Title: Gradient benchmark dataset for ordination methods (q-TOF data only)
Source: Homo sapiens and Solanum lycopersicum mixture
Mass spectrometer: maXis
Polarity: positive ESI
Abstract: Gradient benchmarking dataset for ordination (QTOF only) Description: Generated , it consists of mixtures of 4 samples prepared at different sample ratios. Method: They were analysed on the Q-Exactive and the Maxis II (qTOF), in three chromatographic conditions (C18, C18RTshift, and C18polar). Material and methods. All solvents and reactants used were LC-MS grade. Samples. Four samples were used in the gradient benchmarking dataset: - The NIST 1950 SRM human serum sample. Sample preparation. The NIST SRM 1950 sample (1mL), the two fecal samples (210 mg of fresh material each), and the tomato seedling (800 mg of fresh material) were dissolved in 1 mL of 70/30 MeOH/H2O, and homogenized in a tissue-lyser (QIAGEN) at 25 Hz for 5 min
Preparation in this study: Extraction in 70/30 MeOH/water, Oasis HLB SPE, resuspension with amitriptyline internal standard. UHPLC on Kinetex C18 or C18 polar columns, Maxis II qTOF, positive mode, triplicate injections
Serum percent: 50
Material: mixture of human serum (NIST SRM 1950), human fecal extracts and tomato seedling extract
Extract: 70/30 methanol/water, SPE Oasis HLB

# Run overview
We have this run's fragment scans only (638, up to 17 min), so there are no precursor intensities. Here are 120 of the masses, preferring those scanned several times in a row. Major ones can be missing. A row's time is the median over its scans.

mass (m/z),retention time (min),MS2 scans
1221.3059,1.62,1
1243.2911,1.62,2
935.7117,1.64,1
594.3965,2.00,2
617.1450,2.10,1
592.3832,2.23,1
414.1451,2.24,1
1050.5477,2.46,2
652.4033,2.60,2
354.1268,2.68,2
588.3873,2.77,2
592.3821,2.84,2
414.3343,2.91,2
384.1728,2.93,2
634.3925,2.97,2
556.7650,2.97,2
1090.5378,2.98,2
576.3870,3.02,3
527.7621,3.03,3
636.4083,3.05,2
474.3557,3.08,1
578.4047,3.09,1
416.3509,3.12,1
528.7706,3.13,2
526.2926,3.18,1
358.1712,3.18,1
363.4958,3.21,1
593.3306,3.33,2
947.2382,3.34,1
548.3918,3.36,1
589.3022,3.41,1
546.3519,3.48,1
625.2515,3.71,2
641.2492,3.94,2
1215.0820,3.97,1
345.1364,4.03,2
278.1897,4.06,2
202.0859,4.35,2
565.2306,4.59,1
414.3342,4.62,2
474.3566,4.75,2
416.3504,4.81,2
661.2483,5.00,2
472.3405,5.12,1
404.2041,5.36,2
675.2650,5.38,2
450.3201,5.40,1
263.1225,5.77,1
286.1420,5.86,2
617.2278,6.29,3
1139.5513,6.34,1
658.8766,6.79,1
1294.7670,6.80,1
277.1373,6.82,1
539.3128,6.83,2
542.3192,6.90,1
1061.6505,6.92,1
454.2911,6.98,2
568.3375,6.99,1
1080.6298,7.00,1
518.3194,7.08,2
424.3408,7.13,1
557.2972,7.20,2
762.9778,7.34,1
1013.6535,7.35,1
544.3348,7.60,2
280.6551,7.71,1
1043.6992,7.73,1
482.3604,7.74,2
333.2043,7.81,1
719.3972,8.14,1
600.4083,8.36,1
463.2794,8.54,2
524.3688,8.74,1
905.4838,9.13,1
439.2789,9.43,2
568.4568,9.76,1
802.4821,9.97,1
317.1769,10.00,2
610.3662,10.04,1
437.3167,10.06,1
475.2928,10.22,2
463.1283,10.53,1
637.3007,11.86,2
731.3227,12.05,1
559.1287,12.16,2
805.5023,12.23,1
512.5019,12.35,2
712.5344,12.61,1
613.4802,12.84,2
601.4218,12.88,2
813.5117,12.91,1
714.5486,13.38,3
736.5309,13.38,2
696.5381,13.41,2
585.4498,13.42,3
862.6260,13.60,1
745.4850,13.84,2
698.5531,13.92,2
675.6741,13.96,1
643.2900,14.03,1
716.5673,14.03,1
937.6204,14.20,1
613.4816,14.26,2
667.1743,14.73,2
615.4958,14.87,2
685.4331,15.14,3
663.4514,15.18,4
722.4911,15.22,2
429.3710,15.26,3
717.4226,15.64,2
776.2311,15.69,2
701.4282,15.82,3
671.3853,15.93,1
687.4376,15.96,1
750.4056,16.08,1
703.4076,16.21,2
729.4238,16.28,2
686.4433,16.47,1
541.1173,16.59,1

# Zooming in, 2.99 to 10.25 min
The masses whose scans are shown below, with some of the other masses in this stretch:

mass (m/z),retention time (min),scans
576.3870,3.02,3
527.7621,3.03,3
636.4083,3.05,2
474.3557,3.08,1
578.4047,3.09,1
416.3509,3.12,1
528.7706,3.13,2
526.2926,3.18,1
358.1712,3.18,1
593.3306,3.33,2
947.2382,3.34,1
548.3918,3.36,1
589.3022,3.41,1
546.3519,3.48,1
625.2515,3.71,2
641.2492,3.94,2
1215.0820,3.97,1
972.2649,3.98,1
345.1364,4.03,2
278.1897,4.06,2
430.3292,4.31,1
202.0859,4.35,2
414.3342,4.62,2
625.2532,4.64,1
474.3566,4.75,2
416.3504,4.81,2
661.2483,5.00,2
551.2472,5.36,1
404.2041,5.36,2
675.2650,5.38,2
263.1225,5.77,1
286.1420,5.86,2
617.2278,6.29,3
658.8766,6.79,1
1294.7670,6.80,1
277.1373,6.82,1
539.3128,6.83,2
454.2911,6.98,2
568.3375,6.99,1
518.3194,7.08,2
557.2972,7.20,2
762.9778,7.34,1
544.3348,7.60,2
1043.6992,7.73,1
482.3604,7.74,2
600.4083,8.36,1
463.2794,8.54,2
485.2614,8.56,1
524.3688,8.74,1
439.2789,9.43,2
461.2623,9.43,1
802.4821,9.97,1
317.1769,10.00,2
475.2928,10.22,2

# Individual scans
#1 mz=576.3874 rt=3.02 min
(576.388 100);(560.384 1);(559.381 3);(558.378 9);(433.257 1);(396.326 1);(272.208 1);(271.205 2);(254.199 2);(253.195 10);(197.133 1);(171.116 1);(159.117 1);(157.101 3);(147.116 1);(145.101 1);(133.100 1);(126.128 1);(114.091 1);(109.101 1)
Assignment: [M+H]+ of C33H53NO7; a weak lead is 3beta-{O-glucopyranosyloxy}-22alphaN-spirosol-5-ene, CC1CCC2(NC1)OC1CC3C4CC=C5CC(OC6OC(CO)C(O)C(O)C6O)CCC5(C)C4CCC3(C)C1C2C or something close to it. Estimated probability 0.57. Likely class: Steroids and steroid derivatives.
Peak assignments: 576.388 = C33H54NO7+ precursor | 558.378 = C33H52NO6+ loss of H2O | 433.257 = C25H37O6+ loss of C8H17NO | 396.326 = C27H42NO+ loss of C6H12O6 | 271.205 = C19H27O+ | 253.195 = C19H25+ | 197.133 = C15H17+ | 171.116 = C13H15+ | 159.117 = C12H15+ | 157.101 = C12H13+ | 147.116 = C11H15+ | 145.101 = C11H13+ | 133.100 = C10H13+ | 126.128 = C8H16N+ | 114.091 = C6H12NO+ | 109.101 = C8H13+

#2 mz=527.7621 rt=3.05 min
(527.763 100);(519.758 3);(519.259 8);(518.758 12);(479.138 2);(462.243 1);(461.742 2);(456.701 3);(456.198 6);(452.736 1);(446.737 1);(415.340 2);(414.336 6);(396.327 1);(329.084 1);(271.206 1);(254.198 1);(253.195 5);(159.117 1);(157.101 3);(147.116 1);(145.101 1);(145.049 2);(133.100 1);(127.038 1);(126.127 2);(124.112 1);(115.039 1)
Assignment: By mass alone: 159.117 C12H15+, 157.101 C12H13+, 147.116 C11H15+, 145.101 C11H13+, 126.127 C8H16N+, 124.112 C8H14N+, 115.039 C5H7O3+.

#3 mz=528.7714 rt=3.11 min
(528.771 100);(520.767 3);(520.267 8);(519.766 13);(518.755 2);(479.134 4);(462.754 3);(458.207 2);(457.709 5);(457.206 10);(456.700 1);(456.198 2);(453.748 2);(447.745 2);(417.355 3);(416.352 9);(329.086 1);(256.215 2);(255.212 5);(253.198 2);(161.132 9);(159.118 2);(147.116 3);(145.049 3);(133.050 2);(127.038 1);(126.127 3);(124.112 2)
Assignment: By mass alone: 161.132 C12H17+, 147.116 C11H15+, 126.127 C8H16N+, 124.112 C8H14N+.

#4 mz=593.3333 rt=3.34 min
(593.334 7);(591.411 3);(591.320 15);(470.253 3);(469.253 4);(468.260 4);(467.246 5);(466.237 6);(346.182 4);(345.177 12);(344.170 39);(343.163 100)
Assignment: Likely formula C33H44N4O6 ([M+H]+, ion C33H45N4O6+). Estimated probability 0.84.
Chance of each structure for C33H44N4O6 [M+H]+: CCC1=C(C)C(=O)NC1CC1=NC(=Cc2[nH]c(CC3NC(=O)C(CC)C3C)c(C)c2CCC(=O)O)C(CCC(=O)O)=C1C (in silico): 0.12 | CCC=C(C)C(Cc1[nH]c(C=C2N=C(CC3NC(=O)C(C)=C3CC)C(C)=C2CCC(=O)O)c(CCC(=O)O)c1C)NC=O: 0.04 | something else: 0.84
Peak assignments: 593.334 = C33H45N4O6+ precursor | 466.237 = C31H32NO3+ | 345.177 = C14H25N4O6+ | 344.170 = C14H24N4O6+• | 343.163 = C19H23N2O4+

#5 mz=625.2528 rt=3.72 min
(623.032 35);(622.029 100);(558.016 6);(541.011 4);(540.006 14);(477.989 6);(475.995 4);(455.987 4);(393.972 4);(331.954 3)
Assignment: Ion formula probably C36H37N2O8+. Much of the strong signal is not assigned to this ion.

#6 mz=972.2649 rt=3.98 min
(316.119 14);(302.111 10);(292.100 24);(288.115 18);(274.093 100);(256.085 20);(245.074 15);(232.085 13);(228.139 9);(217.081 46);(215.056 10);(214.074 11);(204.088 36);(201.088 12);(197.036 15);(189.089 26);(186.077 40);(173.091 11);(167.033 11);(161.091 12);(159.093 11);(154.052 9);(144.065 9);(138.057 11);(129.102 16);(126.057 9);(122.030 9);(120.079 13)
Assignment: By mass alone: 173.091 C7H13N2O3+, 144.065 C6H10NO3+, 129.102 C6H13N2O+.

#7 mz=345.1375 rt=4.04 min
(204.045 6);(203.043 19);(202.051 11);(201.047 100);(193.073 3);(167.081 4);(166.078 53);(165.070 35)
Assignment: Likely De(carboxymethoxy) cetirizine acetic acid, O=C(O)CN1CCN(C(c2ccccc2)c2ccc(Cl)cc2)CC1 (C19H21ClN2O2, [M+H]+). Estimated probability 0.70.
Chance of each structure for C19H21ClN2O2 [M+H]+: De(carboxymethoxy) cetirizine acetic acid, O=C(O)CN1CCN(C(c2ccccc2)c2ccc(Cl)cc2)CC1: 0.70 | something else: 0.30
Peak assignments: 201.047 = C13H10Cl+ from *C(c1ccccc1)c1ccc(Cl)cc1 | 166.078 = C13H10+• | 165.070 = C13H9+ loss of C6H13ClN2O2

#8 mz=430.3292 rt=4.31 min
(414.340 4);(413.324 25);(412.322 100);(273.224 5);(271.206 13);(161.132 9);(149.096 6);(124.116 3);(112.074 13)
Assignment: Composition C27H44NO3+; not identified further. A better scan would help confirm this. Estimated probability 0.95.
Peak assignments: 412.322 = C27H42NO2+ loss of H2O | 271.206 = C19H27O+ loss of C8H17NO2 | 161.132 = C12H17+ | 149.096 = C10H13O+

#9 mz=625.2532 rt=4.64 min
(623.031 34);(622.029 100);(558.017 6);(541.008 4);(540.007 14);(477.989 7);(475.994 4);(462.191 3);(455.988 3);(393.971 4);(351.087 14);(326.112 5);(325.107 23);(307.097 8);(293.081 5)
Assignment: Composition C36H37N2O8+; not identified further. Much of the strong signal is not assigned to this ion.

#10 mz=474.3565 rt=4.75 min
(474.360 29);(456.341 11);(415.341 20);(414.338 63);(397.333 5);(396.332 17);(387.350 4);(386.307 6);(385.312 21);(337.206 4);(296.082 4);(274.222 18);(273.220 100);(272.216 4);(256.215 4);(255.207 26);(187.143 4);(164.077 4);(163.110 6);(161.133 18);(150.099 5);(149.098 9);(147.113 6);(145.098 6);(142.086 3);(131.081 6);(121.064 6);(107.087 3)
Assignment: Composition C29H48NO4+; not identified further. Estimated probability 0.92. Likely class: Steroids and steroid derivatives. A better scan would help confirm this.
Peak assignments: 474.360 = C29H48NO4+ precursor | 414.338 = C27H44NO2+ loss of C2H4O2 | 273.220 = C19H29O+ | 161.133 = C12H17+ | 121.064 = C8H9O+

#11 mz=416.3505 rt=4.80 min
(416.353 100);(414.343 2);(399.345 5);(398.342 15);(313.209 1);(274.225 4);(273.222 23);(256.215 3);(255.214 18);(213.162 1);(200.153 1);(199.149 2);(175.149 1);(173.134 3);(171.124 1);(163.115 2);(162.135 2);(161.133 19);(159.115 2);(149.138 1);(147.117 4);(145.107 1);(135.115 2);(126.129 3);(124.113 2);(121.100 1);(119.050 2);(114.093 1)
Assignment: Ion formula probably C27H46NO2+. A better scan would help confirm this.

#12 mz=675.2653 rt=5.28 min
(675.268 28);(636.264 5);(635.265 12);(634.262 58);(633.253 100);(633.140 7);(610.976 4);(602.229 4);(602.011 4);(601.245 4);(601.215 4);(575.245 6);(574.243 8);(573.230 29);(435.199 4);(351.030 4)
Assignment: Tentative formulas, best first: C38H40N2NaO8+ 0.13.

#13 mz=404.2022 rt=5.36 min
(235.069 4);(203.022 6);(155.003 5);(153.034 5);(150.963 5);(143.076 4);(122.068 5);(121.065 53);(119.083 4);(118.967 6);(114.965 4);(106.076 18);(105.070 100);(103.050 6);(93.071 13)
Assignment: By mass alone: 121.065 C8H9O+, 105.070 C8H9+, 103.050 C3H7N2O2+, 93.071 C7H9+.

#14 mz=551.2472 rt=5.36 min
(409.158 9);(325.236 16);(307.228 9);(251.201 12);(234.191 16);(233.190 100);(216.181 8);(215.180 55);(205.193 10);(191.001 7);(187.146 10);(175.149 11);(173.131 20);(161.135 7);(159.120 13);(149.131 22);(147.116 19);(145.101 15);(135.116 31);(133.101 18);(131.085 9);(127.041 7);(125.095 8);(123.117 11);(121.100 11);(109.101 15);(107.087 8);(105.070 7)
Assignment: Tentatively the lipid SQMG 16:3 (C25H42O11S, [M+H]+). Estimated probability 0.66.
Peak assignments: 325.236 = C19H33O4+ | 307.228 = C19H31O3+ | 251.201 = C16H27O2+ | 233.190 = C16H25O+ | 215.180 = C16H23+ | 191.001 = C6H7O5S+ | 173.131 = C13H17+ | 161.135 = C9H21S+ | 159.120 = C9H19S+ | 149.131 = C11H17+ | 147.116 = C11H15+ | 145.101 = C11H13+ | 135.116 = C10H15+ | 133.101 = C10H13+ | 131.085 = C10H11+ | 125.095 = C8H13O+ | 123.117 = C9H15+ | 121.100 = C9H13+ | 109.101 = C8H13+ | 105.070 = C8H9+

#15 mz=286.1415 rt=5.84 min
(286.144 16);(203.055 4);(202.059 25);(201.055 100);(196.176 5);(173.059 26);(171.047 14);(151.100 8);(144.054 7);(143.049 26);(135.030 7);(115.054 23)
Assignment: Ion formula probably C17H20NO3+. Estimated probability 0.89.
Peak assignments: 286.144 = C17H20NO3+ precursor | 201.055 = C12H9O3+ loss of C5H11N | 173.059 = C11H9O2+ loss of C6H11NO | 143.049 = C10H7O+ loss of C7H13NO2 | 115.054 = C9H7+ loss of C8H13NO3

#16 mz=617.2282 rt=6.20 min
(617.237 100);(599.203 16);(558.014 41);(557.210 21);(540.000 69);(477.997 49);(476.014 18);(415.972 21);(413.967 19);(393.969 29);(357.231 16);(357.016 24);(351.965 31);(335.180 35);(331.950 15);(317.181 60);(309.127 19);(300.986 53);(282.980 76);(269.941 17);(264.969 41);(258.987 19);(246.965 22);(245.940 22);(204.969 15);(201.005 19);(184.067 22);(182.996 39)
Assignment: Mass differences fit C2H4O2 to 557.210.

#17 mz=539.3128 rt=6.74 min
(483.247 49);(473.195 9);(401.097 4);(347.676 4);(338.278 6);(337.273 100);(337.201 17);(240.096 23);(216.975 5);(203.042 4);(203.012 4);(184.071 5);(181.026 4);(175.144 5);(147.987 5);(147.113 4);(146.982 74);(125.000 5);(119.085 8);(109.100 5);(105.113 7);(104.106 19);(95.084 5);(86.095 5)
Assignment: By mass alone: 119.085 C9H11+, 104.106 C5H14NO+. Possible markers: 104.106 (choline).

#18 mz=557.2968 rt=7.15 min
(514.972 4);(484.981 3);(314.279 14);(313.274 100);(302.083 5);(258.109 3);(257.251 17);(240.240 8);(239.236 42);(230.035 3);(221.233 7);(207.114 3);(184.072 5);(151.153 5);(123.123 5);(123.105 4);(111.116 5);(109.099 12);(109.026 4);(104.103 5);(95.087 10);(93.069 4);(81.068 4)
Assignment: Tentatively the lipid SQMG 16:0 (C25H48O11S, [M+H]+). Another ion of the same compound would help confirm this. Estimated probability 0.59.
Peak assignments: 313.274 = C19H37O3+ | 239.236 = C16H31O+ | 93.069 = C7H9+

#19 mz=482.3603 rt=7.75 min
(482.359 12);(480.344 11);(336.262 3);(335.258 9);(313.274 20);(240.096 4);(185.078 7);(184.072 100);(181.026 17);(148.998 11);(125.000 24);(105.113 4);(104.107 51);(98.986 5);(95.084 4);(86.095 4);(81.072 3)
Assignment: [M+H]+ of C24H52NO6P. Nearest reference: LPC O-16:0; the fit is partial. Branching and the place of the chain on the backbone are not determined.
Peak assignments: 482.359 = C24H53NO6P+ precursor | 184.072 = C5H15NO4P+ | 125.000 = C2H6O4P+ | 104.107 = C5H14NO+ | 86.095 = C5H12N+

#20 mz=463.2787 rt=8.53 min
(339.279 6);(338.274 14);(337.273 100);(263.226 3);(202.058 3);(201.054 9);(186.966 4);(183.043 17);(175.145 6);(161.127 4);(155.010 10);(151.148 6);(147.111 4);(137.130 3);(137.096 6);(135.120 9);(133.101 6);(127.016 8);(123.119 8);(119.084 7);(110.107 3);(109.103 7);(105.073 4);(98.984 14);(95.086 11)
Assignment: Likely formula C23H43O7P ([M+H]+, ion C23H44O7P+). Estimated probability 0.72.
Chance of each structure for C23H43O7P [M+H]+: CCCCCC=CCC=CCCCCCCCC(=O)OCC(O)COP(=O)(O)OCC: 0.41 | CCCCCC=CCC=CCCCCCCCC(=O)OCC(O)COP(=O)(OC)OC (in silico): 0.04 | something else: 0.55
Peak assignments: 337.273 = C21H37O3+ loss of C2H7O4P | 201.054 = C12H9O3+ | 183.043 = C12H7O2+ | 155.010 = C3H8O5P+ | 151.148 = C11H19+ | 137.096 = C9H13O+ | 133.101 = C10H13+ | 119.084 = C9H11+ | 98.984 = H4O4P+ | 95.086 = C7H11+

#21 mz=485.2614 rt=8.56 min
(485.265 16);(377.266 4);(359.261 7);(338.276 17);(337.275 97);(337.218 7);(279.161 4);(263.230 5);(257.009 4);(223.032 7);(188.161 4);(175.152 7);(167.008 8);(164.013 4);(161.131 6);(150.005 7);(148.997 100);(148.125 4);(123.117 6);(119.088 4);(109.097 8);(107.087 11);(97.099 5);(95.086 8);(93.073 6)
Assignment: Appears at about the same time as scan 20, and the two masses fit one molecule, C23H43O7P, as [M+H]+ there and [M+Na]+ here. [M+Na]+ of C23H43O7P; a weak lead is CCCCCC=CCC=CCCCCCCCC(=O)OCC(O)COP(=O)(O)OCC or something close to it. Estimated probability 0.52.
Chance of each structure for C23H43O7P [M+Na]+: CCCCCC=CCC=CCCCCCCCC(=O)OCC(O)COP(=O)(O)OCC: 0.35 | CCCCCC=CCC=CCCCCCCCC(=O)OCC(O)COP(=O)(OC)OC (in silico): 0.07 | something else: 0.58
Peak assignments: 485.265 = C23H43NaO7P+ precursor | 337.275 = C21H37O3+ loss of C2H6NaO4P | 167.008 = C2H9NaO5P+ | 148.997 = C2H7NaO4P+ | 123.117 = C9H15+ | 95.086 = C7H11+

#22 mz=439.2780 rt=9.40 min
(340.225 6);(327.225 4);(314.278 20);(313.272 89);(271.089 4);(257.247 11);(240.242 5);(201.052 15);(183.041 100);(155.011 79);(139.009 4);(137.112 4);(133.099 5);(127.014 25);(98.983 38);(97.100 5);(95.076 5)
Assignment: [M+H]+ of C21H43O7P; a weak lead is CCCCCCCCCCCCCCCC(=O)OCC(O)COP(=O)(O)OCC or something close to it. Estimated probability 0.52.
Chance of each structure for C21H43O7P [M+H]+: CCCCCCCCCCCCCCCC(=O)OCC(O)COP(=O)(O)OCC: 0.42 | something else: 0.58
Peak assignments: 313.272 = C19H37O3+ loss of C2H7O4P | 257.247 = C16H33O2+ loss of C5H11O5P | 201.052 = C5H14O6P+ | 183.041 = C5H12O5P+ | 155.011 = C3H8O5P+ | 127.014 = C2H8O4P+ | 98.983 = H4O4P+ | 97.100 = C7H13+

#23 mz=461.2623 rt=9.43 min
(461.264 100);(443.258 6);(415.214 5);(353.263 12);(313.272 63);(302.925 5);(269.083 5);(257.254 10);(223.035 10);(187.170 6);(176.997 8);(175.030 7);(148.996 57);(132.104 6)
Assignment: Elutes with scan 22, and the two masses fit one molecule, C21H43O7P, as [M+H]+ there and [M+Na]+ here. [M+Na]+ of C21H43O7P; a weak lead is CCCCCCCCCCCCCCCC(=O)OCC(O)COP(=O)(O)OCC or something close to it. Estimated probability 0.51.
Peak assignments: 461.264 = C21H43NaO7P+ precursor | 313.272 = C19H37O3+ loss of C2H6NaO4P | 187.170 = C11H23O2+ | 148.996 = C2H7NaO4P+

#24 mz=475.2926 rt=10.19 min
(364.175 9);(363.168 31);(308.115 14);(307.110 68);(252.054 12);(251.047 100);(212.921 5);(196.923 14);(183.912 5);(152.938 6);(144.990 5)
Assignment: Likely formula C28H43O4P ([M+H]+, ion C28H44O4P+). Estimated probability 0.88.
Peak assignments: 307.110 = C16H20O4P+ loss of C12H24 | 252.054 = C12H13O4P+• | 251.047 = C12H12O4P+

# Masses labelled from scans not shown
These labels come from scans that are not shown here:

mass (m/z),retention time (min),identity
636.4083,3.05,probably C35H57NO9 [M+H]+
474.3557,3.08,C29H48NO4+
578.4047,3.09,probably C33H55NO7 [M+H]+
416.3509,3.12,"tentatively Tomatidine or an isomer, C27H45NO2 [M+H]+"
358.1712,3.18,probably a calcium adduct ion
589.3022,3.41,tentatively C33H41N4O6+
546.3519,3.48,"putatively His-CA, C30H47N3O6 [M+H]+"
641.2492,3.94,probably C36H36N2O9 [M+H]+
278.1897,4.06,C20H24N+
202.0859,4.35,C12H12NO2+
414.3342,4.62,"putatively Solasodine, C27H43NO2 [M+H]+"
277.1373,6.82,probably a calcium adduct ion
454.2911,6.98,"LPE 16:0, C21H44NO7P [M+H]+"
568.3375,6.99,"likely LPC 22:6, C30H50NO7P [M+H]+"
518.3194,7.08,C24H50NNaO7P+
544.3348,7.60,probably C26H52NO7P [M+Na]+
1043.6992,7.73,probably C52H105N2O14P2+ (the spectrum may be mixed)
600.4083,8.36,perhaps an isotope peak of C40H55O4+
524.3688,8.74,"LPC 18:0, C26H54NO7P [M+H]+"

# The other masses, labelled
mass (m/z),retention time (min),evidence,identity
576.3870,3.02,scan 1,"tentatively 3beta-{O-glucopyranosyloxy}-22alphaN-spirosol-5-ene or an isomer, C33H53NO7 [M+H]+"
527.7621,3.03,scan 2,unknown
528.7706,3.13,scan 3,unknown
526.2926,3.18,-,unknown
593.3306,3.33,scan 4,probably C33H44N4O6 [M+H]+
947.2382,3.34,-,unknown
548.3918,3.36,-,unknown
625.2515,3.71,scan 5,tentatively C36H37N2O8+ (the spectrum may be mixed)
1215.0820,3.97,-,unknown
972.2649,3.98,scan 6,unknown
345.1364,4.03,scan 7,"likely De(carboxymethoxy) cetirizine acetic acid, C19H21ClN2O2 [M+H]+"
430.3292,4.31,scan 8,probably C27H44NO3+
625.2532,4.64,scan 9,probably C36H37N2O8+ (the spectrum may be mixed)
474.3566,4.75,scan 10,probably C29H48NO4+
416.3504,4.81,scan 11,tentatively C27H46NO2+
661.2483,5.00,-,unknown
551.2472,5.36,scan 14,"tentatively SQMG 16:3, C25H42O11S [M+H]+"
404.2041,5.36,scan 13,unknown
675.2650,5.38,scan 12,unknown
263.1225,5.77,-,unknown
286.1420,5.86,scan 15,tentatively C17H20NO3+
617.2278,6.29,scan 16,unknown
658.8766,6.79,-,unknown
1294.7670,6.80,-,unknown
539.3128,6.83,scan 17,unknown
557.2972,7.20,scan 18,"tentatively SQMG 16:0, C25H48O11S [M+H]+"
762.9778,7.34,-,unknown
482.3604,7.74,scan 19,"tentatively LPC O-16:0 or an isomer, C24H52NO6P [M+H]+"
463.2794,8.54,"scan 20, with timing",probably [M+H]+ of the molecule that gives 485.2614 (tentatively CCCCCC=CCC=CCCCCCCCC(=O)OCC(O)COP(=O)(O)OCC or an isomer)
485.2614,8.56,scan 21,"tentatively CCCCCC=CCC=CCCCCCCCC(=O)OCC(O)COP(=O)(O)OCC or an isomer, C23H43O7P [M+Na]+"
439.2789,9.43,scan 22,"tentatively CCCCCCCCCCCCCCCC(=O)OCC(O)COP(=O)(O)OCC or an isomer, C21H43O7P [M+H]+"
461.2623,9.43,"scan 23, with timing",probably [M+Na]+ of the molecule that gives 439.2789 (tentatively CCCCCCCCCCCCCCCC(=O)OCC(O)COP(=O)(O)OCC or an isomer)
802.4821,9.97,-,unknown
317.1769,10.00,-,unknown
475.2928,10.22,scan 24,probably C28H43O4P [M+H]+

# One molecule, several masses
- At 8.56 min, 2 masses probably come from one molecule, tentatively CCCCCC=CCC=CCCCCCCCC(=O)OCC(O)COP(=O)(O)OCC or an isomer (C23H43O7P): 485.2614 [M+Na]+ and 463.2794 [M+H]+.
- At 9.43 min, 2 masses probably come from one molecule, tentatively CCCCCCCCCCCCCCCC(=O)OCC(O)COP(=O)(O)OCC or an isomer (C21H43O7P): 439.2789 [M+H]+ and 461.2623 [M+Na]+.